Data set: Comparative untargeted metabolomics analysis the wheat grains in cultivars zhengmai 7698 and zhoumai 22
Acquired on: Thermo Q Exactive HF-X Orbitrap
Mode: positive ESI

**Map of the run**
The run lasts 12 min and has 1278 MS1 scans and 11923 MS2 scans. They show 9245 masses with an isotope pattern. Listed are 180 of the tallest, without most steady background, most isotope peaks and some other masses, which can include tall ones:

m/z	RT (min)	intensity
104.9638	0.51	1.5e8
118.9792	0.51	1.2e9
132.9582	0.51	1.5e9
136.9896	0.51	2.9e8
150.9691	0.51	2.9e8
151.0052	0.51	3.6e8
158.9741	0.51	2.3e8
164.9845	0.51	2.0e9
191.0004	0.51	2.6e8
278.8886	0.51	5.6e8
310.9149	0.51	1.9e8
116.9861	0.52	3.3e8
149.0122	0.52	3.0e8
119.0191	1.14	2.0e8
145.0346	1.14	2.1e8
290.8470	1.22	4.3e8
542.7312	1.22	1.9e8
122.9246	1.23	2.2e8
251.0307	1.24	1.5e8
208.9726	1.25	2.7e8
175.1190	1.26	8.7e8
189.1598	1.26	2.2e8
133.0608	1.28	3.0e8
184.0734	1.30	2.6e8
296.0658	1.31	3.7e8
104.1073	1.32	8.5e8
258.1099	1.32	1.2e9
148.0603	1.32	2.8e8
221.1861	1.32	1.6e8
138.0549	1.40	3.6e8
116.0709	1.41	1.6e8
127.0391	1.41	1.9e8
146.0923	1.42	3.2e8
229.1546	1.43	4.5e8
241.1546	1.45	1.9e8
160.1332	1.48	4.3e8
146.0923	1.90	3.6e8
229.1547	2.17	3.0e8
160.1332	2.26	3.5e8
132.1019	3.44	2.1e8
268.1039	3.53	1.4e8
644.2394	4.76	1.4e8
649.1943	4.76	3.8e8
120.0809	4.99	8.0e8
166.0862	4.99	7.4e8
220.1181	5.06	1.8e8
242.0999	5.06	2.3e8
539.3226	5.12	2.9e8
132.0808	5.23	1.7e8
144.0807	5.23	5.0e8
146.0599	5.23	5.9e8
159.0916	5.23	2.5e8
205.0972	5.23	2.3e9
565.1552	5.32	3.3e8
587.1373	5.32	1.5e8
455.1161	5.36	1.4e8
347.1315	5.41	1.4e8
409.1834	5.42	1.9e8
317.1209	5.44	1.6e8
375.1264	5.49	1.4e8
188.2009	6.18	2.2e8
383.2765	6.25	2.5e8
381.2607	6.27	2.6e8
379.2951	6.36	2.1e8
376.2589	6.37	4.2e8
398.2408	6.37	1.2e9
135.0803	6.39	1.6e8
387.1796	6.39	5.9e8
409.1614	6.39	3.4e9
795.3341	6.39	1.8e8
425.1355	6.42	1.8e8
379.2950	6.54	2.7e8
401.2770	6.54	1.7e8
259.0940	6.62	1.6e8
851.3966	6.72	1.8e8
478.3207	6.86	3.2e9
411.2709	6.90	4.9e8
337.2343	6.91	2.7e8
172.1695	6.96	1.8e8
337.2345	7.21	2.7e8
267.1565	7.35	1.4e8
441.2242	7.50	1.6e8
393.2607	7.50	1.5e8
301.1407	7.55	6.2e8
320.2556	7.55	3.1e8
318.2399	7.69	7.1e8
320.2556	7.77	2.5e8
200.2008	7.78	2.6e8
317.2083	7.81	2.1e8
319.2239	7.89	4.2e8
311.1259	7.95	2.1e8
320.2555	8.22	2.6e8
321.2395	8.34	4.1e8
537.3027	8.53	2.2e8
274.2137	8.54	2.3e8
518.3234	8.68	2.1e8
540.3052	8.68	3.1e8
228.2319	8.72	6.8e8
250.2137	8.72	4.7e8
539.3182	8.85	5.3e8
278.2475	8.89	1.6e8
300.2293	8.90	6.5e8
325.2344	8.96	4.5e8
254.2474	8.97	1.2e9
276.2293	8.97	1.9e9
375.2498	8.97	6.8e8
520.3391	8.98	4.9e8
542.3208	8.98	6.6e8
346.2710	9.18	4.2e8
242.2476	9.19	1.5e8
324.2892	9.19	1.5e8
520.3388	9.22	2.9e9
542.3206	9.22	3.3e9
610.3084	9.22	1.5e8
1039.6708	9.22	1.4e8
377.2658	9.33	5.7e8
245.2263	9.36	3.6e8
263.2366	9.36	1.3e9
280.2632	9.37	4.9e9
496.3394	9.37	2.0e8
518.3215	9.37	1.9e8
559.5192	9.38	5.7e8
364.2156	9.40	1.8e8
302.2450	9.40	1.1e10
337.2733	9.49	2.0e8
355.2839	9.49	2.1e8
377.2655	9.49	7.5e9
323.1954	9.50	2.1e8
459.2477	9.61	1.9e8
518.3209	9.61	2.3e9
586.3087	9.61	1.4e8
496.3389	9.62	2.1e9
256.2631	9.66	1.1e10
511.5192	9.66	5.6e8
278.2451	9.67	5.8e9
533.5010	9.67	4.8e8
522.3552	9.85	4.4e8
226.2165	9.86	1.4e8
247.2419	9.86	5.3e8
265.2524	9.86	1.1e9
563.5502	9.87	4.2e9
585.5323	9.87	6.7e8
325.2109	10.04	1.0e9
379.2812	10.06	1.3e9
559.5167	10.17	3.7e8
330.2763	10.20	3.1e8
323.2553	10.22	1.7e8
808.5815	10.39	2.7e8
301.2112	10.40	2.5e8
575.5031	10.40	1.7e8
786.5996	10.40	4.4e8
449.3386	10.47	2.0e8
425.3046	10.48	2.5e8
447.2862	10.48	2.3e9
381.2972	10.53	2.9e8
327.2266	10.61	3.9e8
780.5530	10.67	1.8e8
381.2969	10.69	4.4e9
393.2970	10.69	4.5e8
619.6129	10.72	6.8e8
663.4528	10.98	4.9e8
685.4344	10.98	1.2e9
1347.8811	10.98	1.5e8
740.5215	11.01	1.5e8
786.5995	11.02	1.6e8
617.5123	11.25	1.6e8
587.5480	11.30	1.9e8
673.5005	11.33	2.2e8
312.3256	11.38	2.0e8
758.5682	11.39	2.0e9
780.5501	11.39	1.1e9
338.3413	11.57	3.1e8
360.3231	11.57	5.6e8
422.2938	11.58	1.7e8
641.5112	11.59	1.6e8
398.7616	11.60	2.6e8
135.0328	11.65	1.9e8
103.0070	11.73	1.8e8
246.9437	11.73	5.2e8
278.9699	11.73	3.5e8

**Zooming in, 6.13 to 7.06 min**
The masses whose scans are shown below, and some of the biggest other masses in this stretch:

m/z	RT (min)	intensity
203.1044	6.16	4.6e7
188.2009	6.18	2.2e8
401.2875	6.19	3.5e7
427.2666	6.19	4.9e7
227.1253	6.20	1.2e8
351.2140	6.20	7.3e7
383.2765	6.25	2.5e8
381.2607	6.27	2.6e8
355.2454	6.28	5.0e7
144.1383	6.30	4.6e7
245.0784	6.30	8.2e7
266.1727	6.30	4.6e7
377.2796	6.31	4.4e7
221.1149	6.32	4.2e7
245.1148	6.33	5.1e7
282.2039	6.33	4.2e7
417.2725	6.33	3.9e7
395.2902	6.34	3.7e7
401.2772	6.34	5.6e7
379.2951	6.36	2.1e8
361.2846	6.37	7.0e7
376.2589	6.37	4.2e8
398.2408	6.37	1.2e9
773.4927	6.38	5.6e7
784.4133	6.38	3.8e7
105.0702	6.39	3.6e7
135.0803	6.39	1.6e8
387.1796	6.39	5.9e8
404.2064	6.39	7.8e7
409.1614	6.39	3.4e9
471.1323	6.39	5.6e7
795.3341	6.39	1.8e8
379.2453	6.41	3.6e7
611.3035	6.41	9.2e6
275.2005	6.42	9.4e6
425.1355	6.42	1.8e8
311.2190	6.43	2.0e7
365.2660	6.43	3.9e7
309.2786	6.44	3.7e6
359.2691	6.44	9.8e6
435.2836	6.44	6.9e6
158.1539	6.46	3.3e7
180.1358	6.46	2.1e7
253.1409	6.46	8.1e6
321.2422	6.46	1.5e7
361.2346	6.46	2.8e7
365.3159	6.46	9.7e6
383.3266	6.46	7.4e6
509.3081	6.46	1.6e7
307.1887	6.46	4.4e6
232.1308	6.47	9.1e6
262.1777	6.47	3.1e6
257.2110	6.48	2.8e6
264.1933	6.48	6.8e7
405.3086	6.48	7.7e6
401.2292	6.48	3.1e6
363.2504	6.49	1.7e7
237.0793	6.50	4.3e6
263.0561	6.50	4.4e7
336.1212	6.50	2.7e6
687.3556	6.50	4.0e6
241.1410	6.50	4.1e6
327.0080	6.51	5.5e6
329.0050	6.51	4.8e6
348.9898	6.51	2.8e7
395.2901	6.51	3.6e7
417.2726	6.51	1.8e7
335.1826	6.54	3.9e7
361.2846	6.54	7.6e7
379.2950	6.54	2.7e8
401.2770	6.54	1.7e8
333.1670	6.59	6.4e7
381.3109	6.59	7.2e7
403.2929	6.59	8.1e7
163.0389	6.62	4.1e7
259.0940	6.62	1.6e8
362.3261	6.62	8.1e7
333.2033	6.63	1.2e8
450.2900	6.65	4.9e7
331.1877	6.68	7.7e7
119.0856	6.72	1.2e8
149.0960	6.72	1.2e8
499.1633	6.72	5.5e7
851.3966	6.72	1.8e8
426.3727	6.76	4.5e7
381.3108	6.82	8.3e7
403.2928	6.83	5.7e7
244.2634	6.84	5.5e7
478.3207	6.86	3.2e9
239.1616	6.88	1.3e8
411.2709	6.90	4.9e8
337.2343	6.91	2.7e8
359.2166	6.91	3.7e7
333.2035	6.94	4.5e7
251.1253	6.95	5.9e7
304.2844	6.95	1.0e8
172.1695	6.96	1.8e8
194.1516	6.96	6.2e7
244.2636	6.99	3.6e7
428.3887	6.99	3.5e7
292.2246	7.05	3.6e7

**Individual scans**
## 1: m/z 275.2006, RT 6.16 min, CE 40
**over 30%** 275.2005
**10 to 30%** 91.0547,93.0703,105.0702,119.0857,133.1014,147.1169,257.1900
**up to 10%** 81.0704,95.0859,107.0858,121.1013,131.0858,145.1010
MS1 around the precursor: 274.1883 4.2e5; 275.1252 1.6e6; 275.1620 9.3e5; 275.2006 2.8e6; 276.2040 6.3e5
Ion formula C18H27O2+; adduct and structure open. Likely class: Fatty Acyls.
Peaks:
275.2005 precursor
257.1900 C18H25O+
147.1169 C11H15+
145.1010 C11H13+
133.1014 C10H13+
131.0858 C10H11+
121.1013 C9H13+
119.0857 C9H11+
107.0858 C8H11+
105.0702 C8H9+
95.0859 C7H11+
93.0703 C7H9+
91.0547 C7H7+
81.0704 C6H9+

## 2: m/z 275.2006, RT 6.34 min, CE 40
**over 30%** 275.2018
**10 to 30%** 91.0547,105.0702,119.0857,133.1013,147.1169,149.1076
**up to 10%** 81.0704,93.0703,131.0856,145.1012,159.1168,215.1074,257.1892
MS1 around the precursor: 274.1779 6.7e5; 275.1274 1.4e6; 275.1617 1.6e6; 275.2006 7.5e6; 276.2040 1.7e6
Ion formula C18H27O2+; adduct and structure open. Likely class: Fatty Acyls.
Peaks:
275.2018 precursor
159.1168 C12H15+
147.1169 C11H15+
145.1012 C11H13+
133.1013 C10H13+
131.0856 C10H11+
119.0857 C9H11+
105.0702 C8H9+
93.0703 C7H9+
91.0547 C7H7+
81.0704 C6H9+

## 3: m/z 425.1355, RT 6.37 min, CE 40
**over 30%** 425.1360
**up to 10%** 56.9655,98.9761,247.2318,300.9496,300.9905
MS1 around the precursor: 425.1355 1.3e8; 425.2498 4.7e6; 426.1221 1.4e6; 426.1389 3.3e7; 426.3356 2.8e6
Ion formula C22H26KO6+; adduct and structure open. This ion alone may not settle the call.

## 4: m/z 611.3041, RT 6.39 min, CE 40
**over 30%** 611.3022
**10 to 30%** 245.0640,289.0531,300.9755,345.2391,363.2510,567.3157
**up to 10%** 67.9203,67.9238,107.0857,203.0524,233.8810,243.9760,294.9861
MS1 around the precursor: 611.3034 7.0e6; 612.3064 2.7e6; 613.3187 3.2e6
C29H48NaO12+; most likely C29H48O12 as [M+Na]+. No structure assigned. Likely class: Prenol lipids.
Peaks:
611.3022 precursor
567.3157 C28H48NaO10+
363.2510 C20H36NaO4+
289.0531 C9H14NaO9+
245.0640 C8H14NaO7+
203.0524 C6H12NaO6+
107.0857 C8H11+

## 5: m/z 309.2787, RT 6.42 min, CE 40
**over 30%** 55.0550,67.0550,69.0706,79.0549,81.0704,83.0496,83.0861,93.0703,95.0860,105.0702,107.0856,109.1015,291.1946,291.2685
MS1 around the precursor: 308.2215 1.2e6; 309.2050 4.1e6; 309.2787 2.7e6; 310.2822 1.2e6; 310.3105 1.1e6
Ion formula C20H37O2+; adduct and structure open.
Peaks:
291.2685 C20H35O+
109.1015 C8H13+
107.0856 C8H11+
105.0702 C8H9+
95.0860 C7H11+
93.0703 C7H9+
83.0861 C6H11+
83.0496 C5H7O+
81.0704 C6H9+
79.0549 C6H7+
69.0706 C5H9+
67.0550 C5H7+
55.0550 C4H7+

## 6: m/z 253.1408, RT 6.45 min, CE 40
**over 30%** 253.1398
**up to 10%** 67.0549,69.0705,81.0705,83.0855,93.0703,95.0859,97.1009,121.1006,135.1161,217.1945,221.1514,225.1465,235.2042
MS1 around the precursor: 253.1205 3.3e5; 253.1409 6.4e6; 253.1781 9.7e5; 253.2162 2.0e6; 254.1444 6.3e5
Mass differences fit CO to 225.1465. Small ions: 97.1009 C7H13+, 95.0859 C7H11+, 83.0855 C6H11+, 81.0705 C6H9+, 69.0705 C5H9+, 67.0549 C5H7+. No formula scored well. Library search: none.

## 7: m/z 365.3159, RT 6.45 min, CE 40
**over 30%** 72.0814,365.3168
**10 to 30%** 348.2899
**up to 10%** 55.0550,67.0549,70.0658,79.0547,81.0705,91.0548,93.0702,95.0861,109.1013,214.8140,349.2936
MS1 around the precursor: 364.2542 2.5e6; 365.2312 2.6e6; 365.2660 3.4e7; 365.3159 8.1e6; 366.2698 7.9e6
A weak lead: FA 18:3;O amide of putrescine, C22H40N2O2, [M+H]+. The spectrum may be mixed.
Peaks:
365.3168 precursor
348.2899 C22H38NO2+
109.1013 C8H13+
95.0861 C7H11+
93.0702 C7H9+
91.0548 C7H7+
81.0705 C6H9+
79.0547 C6H7+
72.0814 C4H10N+
70.0658 C4H8N+
67.0549 C5H7+
55.0550 C4H7+

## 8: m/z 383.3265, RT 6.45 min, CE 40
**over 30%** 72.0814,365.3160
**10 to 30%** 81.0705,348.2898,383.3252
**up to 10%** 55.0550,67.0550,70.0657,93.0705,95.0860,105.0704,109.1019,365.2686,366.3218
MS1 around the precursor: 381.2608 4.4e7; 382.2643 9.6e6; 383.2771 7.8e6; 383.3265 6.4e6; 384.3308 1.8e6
C22H43N2O3+; most likely C22H42N2O3 as [M+H]+. No structure assigned.
Peaks:
383.3252 precursor
365.3160 C22H41N2O2+
348.2898 C22H38NO2+
109.1019 C8H13+
105.0704 C8H9+
95.0860 C7H11+
93.0705 C7H9+
81.0705 C6H9+
72.0814 C4H10N+
70.0657 C4H8N+
67.0550 C5H7+
55.0550 C4H7+

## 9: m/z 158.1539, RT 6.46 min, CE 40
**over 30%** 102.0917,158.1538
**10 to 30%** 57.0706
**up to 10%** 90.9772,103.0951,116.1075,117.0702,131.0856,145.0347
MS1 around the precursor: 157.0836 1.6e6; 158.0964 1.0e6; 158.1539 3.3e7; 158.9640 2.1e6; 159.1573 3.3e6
C9H20NO+; most likely C9H19NO as [M+H]+. No structure assigned.
Peaks:
158.1538 precursor
102.0917 C5H12NO+
57.0706 C4H9+

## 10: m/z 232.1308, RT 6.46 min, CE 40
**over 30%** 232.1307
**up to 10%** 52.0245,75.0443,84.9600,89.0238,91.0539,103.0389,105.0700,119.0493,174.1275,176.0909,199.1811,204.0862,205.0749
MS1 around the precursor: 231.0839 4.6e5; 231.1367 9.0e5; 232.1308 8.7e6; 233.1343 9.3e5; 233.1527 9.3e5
Small ions: 105.0700 C8H9+, 103.0389 C4H7O3+, 91.0539 C7H7+, 89.0238 C3H5O3+, 75.0443 C3H7O2+. No formula scored well. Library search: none.

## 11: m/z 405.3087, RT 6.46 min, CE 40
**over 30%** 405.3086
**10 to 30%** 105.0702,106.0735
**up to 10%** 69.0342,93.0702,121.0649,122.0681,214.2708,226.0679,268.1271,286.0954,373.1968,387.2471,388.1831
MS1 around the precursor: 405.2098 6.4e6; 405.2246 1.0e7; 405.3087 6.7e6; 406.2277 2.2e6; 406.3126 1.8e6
Appears at about the same time as scan 8, and together they fit one molecule, C22H42N2O3, as [M+H]+ there and [M+Na]+ here. The ion is then C22H42N2NaO3+.
Peaks:
405.3086 precursor
121.0649 C8H9O+
105.0702 C8H9+
93.0702 C7H9+
69.0342 C4H5O+

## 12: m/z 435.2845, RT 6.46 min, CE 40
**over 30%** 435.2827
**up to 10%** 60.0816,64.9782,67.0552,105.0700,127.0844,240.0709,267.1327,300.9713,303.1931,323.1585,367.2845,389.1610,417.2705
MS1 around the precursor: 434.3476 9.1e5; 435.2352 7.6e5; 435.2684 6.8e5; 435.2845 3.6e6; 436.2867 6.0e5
Tentative composition C22H40N2NaO5+. This ion alone may not settle the call.
Peaks:
435.2827 precursor
323.1585 C14H24N2NaO5+
267.1327 C11H20N2NaO4+
127.0844 C4H12N2NaO+
105.0700 C8H9+
67.0552 C5H7+
60.0816 C3H10N+

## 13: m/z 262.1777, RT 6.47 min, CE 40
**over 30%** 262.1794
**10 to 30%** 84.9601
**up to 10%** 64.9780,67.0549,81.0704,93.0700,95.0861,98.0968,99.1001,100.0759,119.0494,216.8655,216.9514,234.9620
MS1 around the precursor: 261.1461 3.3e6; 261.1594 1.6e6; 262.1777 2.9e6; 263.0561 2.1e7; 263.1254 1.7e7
Small ions: 100.0759 C5H10NO+, 98.0968 C6H12N+, 95.0861 C7H11+, 93.0700 C7H9+, 81.0704 C6H9+, 67.0549 C5H7+. No formula scored well. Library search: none.

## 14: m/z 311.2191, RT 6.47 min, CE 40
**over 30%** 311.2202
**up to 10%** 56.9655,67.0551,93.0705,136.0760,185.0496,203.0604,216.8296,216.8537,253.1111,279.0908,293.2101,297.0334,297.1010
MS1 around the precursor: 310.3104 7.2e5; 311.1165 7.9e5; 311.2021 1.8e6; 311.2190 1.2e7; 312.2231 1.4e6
Mass differences fit H2O to 293.2101. Small ions: 93.0705 C7H9+, 67.0551 C5H7+. No formula scored well. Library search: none.

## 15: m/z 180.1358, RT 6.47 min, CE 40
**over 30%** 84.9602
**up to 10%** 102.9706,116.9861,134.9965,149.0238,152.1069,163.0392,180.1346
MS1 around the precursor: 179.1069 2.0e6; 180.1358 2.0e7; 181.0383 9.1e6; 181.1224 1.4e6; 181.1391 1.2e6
Comes out with scan 9, and the two masses fit one molecule, C9H19NO, as [M+H]+ there and [M+Na]+ here. That would make the ion C9H19NNaO+.

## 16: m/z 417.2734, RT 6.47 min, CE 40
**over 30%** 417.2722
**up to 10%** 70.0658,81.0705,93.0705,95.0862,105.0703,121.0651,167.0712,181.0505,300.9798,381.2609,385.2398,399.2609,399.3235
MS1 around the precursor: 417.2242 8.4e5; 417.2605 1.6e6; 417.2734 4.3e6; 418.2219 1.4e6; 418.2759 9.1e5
C22H38N2NaO4+; most likely C22H38N2O4 as [M+Na]+. No structure assigned. This ion alone may not settle the call.
Peaks:
417.2722 precursor
399.2609 C22H36N2NaO3+
181.0505 C9H9O4+
167.0712 C9H11O3+
121.0651 C8H9O+
105.0703 C8H9+
95.0862 C7H11+
93.0705 C7H9+
81.0705 C6H9+
70.0658 C4H8N+

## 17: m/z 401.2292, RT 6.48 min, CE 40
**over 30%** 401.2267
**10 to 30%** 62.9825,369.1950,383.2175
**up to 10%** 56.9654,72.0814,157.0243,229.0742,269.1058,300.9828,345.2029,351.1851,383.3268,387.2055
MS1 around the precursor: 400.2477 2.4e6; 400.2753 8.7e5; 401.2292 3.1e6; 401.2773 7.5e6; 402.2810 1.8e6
Small ions: 72.0814 C4H10N+. No formula scored well. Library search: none. The spectrum may be mixed.

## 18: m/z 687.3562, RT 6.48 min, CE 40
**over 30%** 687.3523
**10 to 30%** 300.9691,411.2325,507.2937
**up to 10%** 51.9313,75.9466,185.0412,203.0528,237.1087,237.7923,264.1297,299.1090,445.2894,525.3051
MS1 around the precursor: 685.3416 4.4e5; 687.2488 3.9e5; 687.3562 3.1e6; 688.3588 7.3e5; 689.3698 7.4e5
Mass differences fit C6H10O5 to 525.3051, C6H12O6 to 507.2937. No formula scored well. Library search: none.

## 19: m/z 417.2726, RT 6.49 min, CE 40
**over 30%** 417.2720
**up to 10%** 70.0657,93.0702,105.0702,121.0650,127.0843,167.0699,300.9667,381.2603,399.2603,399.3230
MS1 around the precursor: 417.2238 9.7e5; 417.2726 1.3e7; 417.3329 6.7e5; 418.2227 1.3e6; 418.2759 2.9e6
C22H38N2NaO4+; most likely C22H38N2O4 as [M+Na]+. No structure assigned. This ion alone may not settle the call.
Peaks:
417.2720 precursor
167.0699 C9H11O3+
127.0843 C4H12N2NaO+
121.0650 C8H9O+
105.0702 C8H9+
93.0702 C7H9+
70.0657 C4H8N+

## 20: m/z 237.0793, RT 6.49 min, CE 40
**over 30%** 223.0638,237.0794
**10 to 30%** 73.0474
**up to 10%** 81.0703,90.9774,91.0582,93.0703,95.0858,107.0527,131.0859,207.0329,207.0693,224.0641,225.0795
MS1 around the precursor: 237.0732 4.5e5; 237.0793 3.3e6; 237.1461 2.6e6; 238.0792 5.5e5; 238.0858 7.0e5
Likely siloxane background ion. The spectrum may be mixed.

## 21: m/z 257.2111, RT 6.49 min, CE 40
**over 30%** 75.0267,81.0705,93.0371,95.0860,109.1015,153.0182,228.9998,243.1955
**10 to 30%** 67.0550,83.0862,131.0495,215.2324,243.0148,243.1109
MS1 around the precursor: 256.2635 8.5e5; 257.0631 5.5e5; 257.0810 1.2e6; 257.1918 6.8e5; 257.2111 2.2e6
C15H29O3+; most likely C15H28O3 as [M+H]+. No structure assigned. The spectrum may be mixed.
Peaks:
243.1955 C14H27O3+
109.1015 C8H13+
95.0860 C7H11+
83.0862 C6H11+
81.0705 C6H9+
67.0550 C5H7+

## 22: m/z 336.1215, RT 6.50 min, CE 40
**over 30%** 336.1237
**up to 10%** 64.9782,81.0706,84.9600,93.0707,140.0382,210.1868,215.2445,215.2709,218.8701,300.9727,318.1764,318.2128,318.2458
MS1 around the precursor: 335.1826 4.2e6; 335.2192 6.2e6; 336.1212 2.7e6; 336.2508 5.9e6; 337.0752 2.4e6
Small ions: 93.0707 C7H9+, 81.0706 C6H9+. No formula scored well. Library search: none. The spectrum may be mixed.

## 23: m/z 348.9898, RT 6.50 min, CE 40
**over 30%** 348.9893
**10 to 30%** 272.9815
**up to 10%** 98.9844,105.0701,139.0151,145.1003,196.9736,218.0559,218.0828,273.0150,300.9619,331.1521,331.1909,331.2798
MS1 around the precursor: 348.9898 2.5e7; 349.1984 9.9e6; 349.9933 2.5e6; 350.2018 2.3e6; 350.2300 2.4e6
[M+Na]+ of C9H18Cl3O4P; probably Tris(1-chloro-2-propyl)phosphate, CC(CCl)OP(=O)(OC(C)CCl)OC(C)CCl or a near isomer. Likely class: Organic phosphoric acids and derivatives.
Peaks:
348.9893 precursor
272.9815 C6H13Cl2NaO4P+
105.0701 C8H9+
Ranked candidates for C9H18Cl3O4P [M+Na]+:
Tris(1-chloro-2-propyl)phosphate, CC(CCl)OP(=O)(OC(C)CCl)OC(C)CCl, p=0.45
Tris(3-chloropropyl) phosphate, O=P(OCCCCl)(OCCCCl)OCCCCl, p=0.07
bis(1-chloropropan-2-yl) 2-chloropropyl phosphate, CC(Cl)COP(=O)(OC(C)CCl)OC(C)CCl, p=0.06
Tris(2-chloropropyl) phosphate, CC(Cl)COP(=O)(OCC(C)Cl)OCC(C)Cl, p=0.06
other, p=0.36

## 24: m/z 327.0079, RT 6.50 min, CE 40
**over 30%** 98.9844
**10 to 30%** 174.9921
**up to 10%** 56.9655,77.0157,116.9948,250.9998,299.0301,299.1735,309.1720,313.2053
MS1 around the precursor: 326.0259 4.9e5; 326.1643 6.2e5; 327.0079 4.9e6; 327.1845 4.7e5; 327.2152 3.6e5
Appears at about the same time as scan 23, and the two masses fit one molecule, C9H18Cl3O4P, as [M+Na]+ there and [M+H]+ here. So this ion is probably C9H19Cl3O4P+.

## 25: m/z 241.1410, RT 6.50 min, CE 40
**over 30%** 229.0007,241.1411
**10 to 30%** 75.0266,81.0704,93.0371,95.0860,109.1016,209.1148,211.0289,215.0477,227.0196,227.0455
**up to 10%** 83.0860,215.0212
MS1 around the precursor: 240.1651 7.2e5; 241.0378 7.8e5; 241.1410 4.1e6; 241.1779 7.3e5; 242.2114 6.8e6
C11H22NaO4+; most likely C11H22O4 as [M+Na]+. No structure assigned.

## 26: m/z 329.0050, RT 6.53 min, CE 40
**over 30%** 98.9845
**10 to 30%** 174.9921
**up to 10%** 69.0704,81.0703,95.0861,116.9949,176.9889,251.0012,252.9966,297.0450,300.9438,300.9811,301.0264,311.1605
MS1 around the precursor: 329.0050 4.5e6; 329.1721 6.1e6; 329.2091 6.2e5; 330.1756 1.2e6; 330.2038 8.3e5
Tentative composition C9H19Cl3O4P+. The selected precursor is its M+2 isotope peak. The spectrum may be mixed.

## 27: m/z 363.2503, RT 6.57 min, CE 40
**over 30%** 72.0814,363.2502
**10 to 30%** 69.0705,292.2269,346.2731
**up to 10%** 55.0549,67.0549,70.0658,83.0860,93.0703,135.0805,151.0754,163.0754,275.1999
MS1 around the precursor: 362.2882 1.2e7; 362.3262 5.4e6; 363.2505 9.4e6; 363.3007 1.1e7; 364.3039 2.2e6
Small ions: 93.0703 C7H9+, 83.0860 C6H11+, 72.0814 C4H10N+, 70.0658 C4H8N+, 69.0705 C5H9+, 67.0549 C5H7+, 55.0549 C4H7+. No formula scored well. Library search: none. The spectrum may be mixed.

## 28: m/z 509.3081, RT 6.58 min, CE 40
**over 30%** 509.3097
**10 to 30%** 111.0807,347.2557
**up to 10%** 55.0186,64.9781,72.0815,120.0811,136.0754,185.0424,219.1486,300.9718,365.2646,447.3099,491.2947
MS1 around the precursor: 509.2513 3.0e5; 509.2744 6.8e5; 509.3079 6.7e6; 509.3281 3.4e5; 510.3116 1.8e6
Mass differences fit C6H10O5 to 347.2557. Small ions: 120.0811 C8H10N+, 111.0807 C7H11O+, 72.0815 C4H10N+, 55.0186 C3H3O+. No formula scored well. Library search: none.

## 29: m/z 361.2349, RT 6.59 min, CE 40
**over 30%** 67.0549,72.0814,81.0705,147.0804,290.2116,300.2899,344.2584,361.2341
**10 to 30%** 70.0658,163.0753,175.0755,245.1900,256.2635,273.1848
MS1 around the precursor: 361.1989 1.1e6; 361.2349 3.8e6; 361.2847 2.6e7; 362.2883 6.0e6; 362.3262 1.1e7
Small ions: 81.0705 C6H9+, 72.0814 C4H10N+, 70.0658 C4H8N+, 67.0549 C5H7+. No formula scored well. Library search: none. The spectrum may be mixed.

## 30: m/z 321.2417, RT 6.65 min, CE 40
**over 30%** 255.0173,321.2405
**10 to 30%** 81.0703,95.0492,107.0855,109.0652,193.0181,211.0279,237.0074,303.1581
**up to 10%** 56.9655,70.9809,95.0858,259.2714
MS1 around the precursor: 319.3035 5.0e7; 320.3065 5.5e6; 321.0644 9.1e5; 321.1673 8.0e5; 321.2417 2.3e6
Small ions: 109.0652 C7H9O+, 107.0855 C8H11+, 95.0858 C7H11+, 95.0492 C6H7O+, 81.0703 C6H9+. No formula scored well. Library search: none.

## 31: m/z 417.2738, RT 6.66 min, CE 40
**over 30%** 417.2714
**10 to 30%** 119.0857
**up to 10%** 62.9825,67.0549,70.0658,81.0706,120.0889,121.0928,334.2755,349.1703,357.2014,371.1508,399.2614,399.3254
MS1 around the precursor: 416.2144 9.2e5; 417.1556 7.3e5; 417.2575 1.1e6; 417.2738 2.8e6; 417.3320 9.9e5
Tentative composition C22H38N2NaO4+. This ion alone may not settle the call. The spectrum may be mixed.
Peaks:
417.2714 precursor
399.2614 C22H36N2NaO3+
334.2755 C21H36NO2+
119.0857 C9H11+
81.0706 C6H9+
70.0658 C4H8N+
67.0549 C5H7+

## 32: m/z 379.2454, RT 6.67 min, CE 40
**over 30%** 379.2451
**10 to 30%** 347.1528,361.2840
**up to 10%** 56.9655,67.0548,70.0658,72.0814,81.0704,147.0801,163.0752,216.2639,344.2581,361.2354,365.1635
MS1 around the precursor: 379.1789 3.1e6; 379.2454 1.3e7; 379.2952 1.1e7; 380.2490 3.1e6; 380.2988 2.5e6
Tentative composition C20H36NaO5+. This scan alone may not settle the call. The spectrum may be mixed.

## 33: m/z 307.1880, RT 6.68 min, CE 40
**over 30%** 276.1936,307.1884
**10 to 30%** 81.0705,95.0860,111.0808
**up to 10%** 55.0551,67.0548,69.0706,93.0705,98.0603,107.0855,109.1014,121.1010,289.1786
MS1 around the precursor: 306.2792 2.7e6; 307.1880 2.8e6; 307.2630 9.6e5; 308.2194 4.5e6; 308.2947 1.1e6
Mass differences fit H2O to 289.1786. Small ions: 121.1010 C9H13+, 111.0808 C7H11O+, 109.1014 C8H13+, 107.0855 C8H11+, 98.0603 C5H8NO+, 95.0860 C7H11+, 93.0705 C7H9+, 81.0705 C6H9+, 69.0706 C5H9+, 67.0548 C5H7+, 55.0551 C4H7+. No formula scored well. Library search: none.

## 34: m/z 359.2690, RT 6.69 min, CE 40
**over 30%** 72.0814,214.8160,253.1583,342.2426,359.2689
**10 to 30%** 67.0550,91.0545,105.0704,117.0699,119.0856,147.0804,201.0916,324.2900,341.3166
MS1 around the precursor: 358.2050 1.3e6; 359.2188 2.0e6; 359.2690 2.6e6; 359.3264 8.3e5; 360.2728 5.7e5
Tentative composition C22H35N2O2+. The spectrum may be mixed.
Peaks:
359.2689 precursor
342.2426 C22H32NO2+
201.0916 C13H13O2+
147.0804 C10H11O+
119.0856 C9H11+
117.0699 C9H9+
105.0704 C8H9+
91.0545 C7H7+
72.0814 C4H10N+
67.0550 C5H7+

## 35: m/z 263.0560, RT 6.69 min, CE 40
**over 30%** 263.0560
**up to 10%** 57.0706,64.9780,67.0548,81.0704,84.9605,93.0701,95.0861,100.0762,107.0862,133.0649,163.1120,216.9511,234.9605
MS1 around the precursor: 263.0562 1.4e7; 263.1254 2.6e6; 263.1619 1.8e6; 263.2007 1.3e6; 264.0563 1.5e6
Small ions: 100.0762 C5H10NO+, 93.0701 C7H9+, 67.0548 C5H7+, 57.0706 C4H9+. No formula scored well. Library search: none.

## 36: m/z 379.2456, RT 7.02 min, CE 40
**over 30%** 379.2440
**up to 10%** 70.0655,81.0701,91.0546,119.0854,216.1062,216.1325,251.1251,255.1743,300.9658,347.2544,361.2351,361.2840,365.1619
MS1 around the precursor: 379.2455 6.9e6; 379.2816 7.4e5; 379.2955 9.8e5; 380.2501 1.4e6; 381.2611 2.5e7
Mass differences fit H2O to 361.2351. Small ions: 119.0854 C9H11+, 91.0546 C7H7+, 81.0701 C6H9+, 70.0655 C4H8N+. No formula scored well. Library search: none.

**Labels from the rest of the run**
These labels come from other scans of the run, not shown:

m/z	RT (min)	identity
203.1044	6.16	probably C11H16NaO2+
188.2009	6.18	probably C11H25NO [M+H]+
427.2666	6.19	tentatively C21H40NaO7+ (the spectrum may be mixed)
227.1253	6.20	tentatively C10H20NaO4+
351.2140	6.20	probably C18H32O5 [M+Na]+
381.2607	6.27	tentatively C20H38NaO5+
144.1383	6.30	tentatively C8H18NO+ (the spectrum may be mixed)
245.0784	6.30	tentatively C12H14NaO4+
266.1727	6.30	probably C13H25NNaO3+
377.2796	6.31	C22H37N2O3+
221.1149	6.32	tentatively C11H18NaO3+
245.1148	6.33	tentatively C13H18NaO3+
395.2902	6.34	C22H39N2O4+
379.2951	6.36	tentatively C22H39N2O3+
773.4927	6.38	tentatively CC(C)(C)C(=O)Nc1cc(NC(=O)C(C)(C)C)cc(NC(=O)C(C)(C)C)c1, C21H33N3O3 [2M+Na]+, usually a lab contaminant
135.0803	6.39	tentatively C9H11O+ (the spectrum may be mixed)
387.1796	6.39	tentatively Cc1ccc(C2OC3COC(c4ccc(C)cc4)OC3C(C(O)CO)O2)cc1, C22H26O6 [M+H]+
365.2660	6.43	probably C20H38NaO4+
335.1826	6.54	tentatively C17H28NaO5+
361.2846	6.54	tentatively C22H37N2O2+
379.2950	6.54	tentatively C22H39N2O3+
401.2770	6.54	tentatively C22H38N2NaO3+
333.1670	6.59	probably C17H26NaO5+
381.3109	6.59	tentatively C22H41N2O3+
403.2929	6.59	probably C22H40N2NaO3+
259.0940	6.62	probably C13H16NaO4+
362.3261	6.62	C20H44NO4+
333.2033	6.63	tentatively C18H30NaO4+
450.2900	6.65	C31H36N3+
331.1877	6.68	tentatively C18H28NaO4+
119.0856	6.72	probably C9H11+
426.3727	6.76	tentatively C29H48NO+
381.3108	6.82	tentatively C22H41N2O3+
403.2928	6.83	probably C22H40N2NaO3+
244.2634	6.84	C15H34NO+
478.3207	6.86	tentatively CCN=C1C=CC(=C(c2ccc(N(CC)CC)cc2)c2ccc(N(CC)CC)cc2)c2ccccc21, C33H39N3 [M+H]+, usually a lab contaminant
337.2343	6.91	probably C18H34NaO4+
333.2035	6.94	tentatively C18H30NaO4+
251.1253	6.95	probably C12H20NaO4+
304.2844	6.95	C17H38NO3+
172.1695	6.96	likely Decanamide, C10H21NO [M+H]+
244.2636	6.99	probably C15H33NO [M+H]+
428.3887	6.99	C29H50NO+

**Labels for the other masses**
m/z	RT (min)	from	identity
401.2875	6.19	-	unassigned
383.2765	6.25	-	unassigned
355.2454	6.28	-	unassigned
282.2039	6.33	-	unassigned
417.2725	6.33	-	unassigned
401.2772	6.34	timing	probably [M+Na]+ of the molecule that gives 379.2951 (tentatively C22H38N2O3)
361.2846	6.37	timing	probably [M+H-H2O]+ of the molecule that gives 379.2951 (tentatively C22H38N2O3)
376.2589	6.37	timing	probably [M+H]+ of the molecule that gives 773.4927 (C21H33N3O3), usually a lab contaminant
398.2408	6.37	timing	probably [M+Na]+ of the molecule that gives 773.4927 (C21H33N3O3), usually a lab contaminant
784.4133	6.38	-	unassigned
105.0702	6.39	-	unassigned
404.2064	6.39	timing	probably [M+NH4]+ of the molecule that gives 387.1796 (C22H26O6)
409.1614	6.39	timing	probably [M+Na]+ of the molecule that gives 387.1796 (C22H26O6)
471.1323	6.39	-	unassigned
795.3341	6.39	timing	probably [2M+Na]+ of the molecule that gives 387.1796 (C22H26O6)
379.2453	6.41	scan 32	tentatively C20H36NaO5+ (the spectrum may be mixed)
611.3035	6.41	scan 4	probably C29H48O12 [M+Na]+
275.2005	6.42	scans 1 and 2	C18H27O2+
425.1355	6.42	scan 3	probably C22H26KO6+
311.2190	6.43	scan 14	unassigned
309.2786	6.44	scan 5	C20H37O2+
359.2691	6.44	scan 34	tentatively C22H35N2O2+ (the spectrum may be mixed)
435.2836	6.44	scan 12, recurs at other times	tentatively C22H40N2NaO5+ (perhaps background, or a peak's tail)
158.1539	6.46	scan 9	probably C9H19NO [M+H]+
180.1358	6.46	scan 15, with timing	probably [M+Na]+ of the molecule that gives 158.1539 (C9H19NO)
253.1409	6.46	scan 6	unassigned
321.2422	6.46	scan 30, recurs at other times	unassigned (perhaps background, or a peak's tail)
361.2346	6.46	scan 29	unassigned
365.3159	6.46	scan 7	tentatively FA 18:3;O amide of putrescine, C22H40N2O2 [M+H]+ (the spectrum may be mixed)
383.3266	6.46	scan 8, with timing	probably [M+H]+ of the molecule that gives 405.3086 (C22H42N2O3)
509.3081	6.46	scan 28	unassigned
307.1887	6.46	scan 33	unassigned
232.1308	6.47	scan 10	unassigned
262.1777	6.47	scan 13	unassigned
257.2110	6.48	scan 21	probably C15H28O3 [M+H]+ (the spectrum may be mixed)
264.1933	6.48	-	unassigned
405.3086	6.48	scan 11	probably C22H42N2O3 [M+Na]+
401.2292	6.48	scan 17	unassigned
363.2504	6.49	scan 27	unassigned
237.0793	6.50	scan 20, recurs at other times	probably a siloxane background ion (perhaps background, or a peak's tail)
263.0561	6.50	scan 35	unassigned
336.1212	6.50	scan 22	unassigned
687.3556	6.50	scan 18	unassigned
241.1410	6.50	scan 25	probably C11H22O4 [M+Na]+
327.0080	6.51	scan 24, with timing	probably [M+H]+ of the molecule that gives 348.9898 (likely Tris(1-chloro-2-propyl)phosphate or an isomer), usually a lab contaminant
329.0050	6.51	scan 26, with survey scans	probably an isotope peak of 327.0080
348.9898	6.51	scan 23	likely Tris(1-chloro-2-propyl)phosphate or an isomer, C9H18Cl3O4P [M+Na]+, usually a lab contaminant
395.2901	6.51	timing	probably [M+H]+ of the molecule that gives 417.2726 (C22H38N2O4)
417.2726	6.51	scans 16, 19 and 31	probably C22H38N2O4 [M+Na]+
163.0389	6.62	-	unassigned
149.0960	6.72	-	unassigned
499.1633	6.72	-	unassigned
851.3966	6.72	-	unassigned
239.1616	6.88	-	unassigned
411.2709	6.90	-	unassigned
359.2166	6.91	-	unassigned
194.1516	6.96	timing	probably [M+Na]+ of the molecule that gives 172.1695 (likely Decanamide)
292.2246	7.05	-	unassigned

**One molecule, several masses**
- At 6.36 min, 3 masses probably come from one molecule, C22H38N2O3: 379.2951 [M+H]+, 401.2772 [M+Na]+ and 361.2846 [M+H-H2O]+.
- At 6.38 min, 3 masses probably come from one molecule, tentatively CC(C)(C)C(=O)Nc1cc(NC(=O)C(C)(C)C)cc(NC(=O)C(C)(C)C)c1 (C21H33N3O3), usually a lab contaminant: 773.4927 [2M+Na]+, 376.2589 [M+H]+ and 398.2408 [M+Na]+.
- At 6.39 min, 4 masses probably come from one molecule, tentatively Cc1ccc(C2OC3COC(c4ccc(C)cc4)OC3C(C(O)CO)O2)cc1 (C22H26O6): 387.1796 [M+H]+, 409.1614 [M+Na]+, 404.2064 [M+NH4]+ and 795.3341 [2M+Na]+.
- At 6.46 min, 2 masses probably come from one molecule, C9H19NO: 158.1539 [M+H]+ and 180.1358 [M+Na]+.
- At 6.48 min, 2 masses probably come from one molecule, C22H42N2O3: 405.3086 [M+Na]+ and 383.3266 [M+H]+.
- At 6.51 min, 2 masses probably come from one molecule, likely Tris(1-chloro-2-propyl)phosphate or an isomer (C9H18Cl3O4P), usually a lab contaminant: 348.9898 [M+Na]+ and 327.0080 [M+H]+.
- At 6.51 min, 2 masses probably come from one molecule, C22H38N2O4: 417.2726 [M+Na]+ and 395.2901 [M+H]+.
- At 6.96 min, 2 masses probably come from one molecule, likely Decanamide (C10H21NO): 172.1695 [M+H]+ and 194.1516 [M+Na]+.